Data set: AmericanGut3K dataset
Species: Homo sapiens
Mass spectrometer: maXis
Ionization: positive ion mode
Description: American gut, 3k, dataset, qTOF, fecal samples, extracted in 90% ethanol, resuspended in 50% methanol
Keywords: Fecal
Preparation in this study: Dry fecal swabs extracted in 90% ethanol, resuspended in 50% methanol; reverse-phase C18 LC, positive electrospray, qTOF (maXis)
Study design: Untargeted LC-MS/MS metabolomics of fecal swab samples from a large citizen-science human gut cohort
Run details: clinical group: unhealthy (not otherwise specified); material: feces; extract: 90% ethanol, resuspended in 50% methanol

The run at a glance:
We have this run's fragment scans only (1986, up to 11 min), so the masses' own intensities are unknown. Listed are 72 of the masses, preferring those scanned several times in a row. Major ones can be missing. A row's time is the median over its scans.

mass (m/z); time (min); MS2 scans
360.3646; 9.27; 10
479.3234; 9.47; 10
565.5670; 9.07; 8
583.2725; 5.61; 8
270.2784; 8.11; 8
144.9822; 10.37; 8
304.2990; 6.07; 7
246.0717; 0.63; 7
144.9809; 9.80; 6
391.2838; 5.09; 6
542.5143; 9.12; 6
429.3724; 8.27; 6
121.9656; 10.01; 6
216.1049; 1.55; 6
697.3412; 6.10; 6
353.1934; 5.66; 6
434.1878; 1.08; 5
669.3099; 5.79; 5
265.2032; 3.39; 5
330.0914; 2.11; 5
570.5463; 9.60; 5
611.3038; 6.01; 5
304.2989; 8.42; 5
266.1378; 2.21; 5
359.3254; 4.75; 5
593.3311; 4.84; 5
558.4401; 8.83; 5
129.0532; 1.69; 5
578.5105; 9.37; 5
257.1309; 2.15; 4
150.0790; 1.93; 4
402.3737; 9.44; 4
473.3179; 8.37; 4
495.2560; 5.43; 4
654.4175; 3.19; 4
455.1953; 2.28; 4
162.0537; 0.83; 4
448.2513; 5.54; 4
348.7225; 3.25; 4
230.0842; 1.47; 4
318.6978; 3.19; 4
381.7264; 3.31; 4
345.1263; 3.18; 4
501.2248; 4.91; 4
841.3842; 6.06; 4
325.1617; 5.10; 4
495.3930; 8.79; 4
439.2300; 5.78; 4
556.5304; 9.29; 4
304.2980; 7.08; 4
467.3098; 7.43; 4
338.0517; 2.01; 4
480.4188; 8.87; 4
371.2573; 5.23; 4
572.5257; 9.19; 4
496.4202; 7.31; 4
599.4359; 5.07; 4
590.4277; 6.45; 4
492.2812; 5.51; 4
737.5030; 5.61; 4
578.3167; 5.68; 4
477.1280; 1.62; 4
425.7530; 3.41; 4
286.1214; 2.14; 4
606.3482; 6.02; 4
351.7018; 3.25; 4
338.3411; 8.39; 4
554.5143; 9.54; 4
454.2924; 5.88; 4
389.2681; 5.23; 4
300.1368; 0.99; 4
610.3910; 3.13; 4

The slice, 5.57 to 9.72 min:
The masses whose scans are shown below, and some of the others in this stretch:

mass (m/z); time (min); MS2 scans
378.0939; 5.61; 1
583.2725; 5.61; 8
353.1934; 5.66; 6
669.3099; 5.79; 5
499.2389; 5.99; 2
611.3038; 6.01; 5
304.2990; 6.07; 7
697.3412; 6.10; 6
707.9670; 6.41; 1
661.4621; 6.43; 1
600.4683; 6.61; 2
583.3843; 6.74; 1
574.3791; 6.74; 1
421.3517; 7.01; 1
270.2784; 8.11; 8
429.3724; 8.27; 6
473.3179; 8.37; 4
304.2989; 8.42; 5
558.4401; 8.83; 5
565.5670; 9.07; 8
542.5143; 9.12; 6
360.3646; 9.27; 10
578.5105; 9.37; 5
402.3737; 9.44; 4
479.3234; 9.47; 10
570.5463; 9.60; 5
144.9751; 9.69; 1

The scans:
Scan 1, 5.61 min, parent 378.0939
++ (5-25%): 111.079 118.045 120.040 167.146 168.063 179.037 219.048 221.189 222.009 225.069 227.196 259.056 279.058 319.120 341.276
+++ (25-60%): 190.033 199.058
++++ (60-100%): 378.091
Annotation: Tentative formulas, best first: C17H20N3O3S2+ 0.58. If right, neutral C17H19N3O3S2, [M+H]+. Assuming C17H20N3O3S2+: peaks explained: 279.058 C16H11N2OS+, 259.056 C10H15N2O2S2+, 225.069 C10H13N2O2S+, 219.048 C12H11O2S+, 199.058 C13H11S+, 190.033 C10H8NOS+.

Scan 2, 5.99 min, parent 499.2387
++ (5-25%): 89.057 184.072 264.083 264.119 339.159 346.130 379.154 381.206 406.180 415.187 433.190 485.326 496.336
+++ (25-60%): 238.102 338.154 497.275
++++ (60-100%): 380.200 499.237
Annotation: Ion C31H32FN2O3+, likely [M+H]+ of C31H31FN2O3; structure open. (p = 0.96). Class: Pyrroles.
Candidates for C31H31FN2O3 [M+H]+, with the chance of each:
- CC(C)c1c(C(=O)Nc2ccccc2)c(-c2ccccc2)c(-c2ccc(F)cc2)n1CCC1OCCO1 (37%)
- CC(C)c1c(C(=O)Nc2ccccc2)c(-c2ccccc2)c(-c2ccc(F)cc2)n1CCCCC(=O)O (21%)
- CCOC(=O)CCn1c(-c2ccc(F)cc2)c(-c2ccccc2)c(C(=O)Nc2ccccc2)c1C(C)C (9%)
- Cc1c(C(=O)Nc2ccccc2)c(-c2ccccc2)c(-c2ccc(F)cc2)n1CCC1CC(O)CCO1 (7%)
- other (26%)
Peak formulas, by exact mass:
- 499.237: C31H32FN2O3+ (precursor)
- 346.130: C21H18N2O3+•
- 264.119: C18H15FN+
- 238.102: C16H13FN+

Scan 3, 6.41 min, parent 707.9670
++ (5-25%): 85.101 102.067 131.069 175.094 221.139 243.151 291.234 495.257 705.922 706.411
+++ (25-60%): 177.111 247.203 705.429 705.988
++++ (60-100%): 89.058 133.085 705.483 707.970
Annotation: Small ions: 85.101 C6H13+.

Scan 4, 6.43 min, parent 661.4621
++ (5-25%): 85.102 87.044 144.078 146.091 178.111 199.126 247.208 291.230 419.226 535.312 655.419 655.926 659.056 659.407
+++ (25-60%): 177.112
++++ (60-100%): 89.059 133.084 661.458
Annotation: Small ions: 146.091 C5H12N3O2+, 89.059 C4H9O2+, 87.044 C4H7O2+.

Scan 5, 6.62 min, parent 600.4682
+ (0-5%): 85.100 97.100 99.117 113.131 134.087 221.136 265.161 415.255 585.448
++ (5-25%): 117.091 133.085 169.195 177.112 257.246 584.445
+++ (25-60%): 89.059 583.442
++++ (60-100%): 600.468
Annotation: [M+NH4]+ of C30H62O10. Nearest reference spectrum Polidocanol, C(C)CCCCCCCCCCOCCOCCOCCOCCOCCOCCOCCOCCOCCO; the fit is partial, so an isomer is as likely. Branching and double-bond position are not determined by this spectrum. Belongs to Organic oxygen compounds / Organooxygen compounds.
Peak formulas, by exact mass:
- 600.468: C30H66NO10+ (precursor)
- 583.442: C30H63O10+ (loss of NH3)
- 415.255: C18H39O10+
- 257.246: C16H33O2+
- 169.195: C12H25+
- 133.085: C6H13O3+
- 117.091: C6H13O2+
- 113.131: C8H17+
- 99.117: C7H15+
- 89.059: C4H9O2+

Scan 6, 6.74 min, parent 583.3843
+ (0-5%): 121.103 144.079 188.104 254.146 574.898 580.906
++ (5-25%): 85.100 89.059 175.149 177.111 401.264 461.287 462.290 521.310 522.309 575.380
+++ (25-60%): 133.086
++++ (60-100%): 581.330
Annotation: Small ions: 89.059 C4H9O2+, 85.100 C6H13+.

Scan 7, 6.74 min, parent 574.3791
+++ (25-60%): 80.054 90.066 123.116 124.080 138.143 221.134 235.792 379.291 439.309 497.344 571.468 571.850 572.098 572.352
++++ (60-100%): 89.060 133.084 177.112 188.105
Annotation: Small ions: 89.060 C4H9O2+.

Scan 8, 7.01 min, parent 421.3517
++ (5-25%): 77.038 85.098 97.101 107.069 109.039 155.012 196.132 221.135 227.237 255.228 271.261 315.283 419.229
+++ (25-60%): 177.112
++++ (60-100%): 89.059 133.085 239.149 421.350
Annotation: Ion C23H49O6+, likely [M+H]+ of C23H48O6; structure open. (p = 0.92).
Peak formulas, by exact mass:
- 421.350: C23H49O6+ (precursor)
- 271.261: C17H35O2+
- 239.149: C10H23O6+
- 227.237: C15H31O+
- 97.101: C7H13+
- 77.038: C6H5+

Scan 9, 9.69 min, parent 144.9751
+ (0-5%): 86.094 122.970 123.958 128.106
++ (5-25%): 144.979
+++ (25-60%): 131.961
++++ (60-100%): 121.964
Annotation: Reads as inorganic or metal-containing ion. (p = 0.80)

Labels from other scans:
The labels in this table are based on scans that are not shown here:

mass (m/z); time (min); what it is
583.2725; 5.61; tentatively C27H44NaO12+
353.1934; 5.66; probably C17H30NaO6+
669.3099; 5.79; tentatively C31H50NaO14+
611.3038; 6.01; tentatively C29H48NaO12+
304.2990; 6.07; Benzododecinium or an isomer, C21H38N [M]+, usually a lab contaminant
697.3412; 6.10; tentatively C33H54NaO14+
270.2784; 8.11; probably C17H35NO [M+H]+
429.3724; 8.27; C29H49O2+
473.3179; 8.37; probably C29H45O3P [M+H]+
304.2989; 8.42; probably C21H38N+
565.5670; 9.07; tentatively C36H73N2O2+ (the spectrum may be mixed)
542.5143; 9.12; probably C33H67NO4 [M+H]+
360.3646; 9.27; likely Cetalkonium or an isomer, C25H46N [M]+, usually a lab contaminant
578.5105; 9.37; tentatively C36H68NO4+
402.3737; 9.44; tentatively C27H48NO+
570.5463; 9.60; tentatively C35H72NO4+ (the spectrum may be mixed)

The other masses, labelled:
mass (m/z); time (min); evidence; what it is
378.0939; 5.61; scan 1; not assigned
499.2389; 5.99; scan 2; probably C31H31FN2O3 [M+H]+
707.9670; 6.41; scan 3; not assigned
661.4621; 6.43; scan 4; not assigned
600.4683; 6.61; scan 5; tentatively Polidocanol or an isomer, C30H62O10 [M+NH4]+, usually a lab contaminant
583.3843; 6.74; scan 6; not assigned
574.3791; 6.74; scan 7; not assigned
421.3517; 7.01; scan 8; probably C23H48O6 [M+H]+
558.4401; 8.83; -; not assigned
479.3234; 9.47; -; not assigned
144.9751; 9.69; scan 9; probably an inorganic or metal-containing ion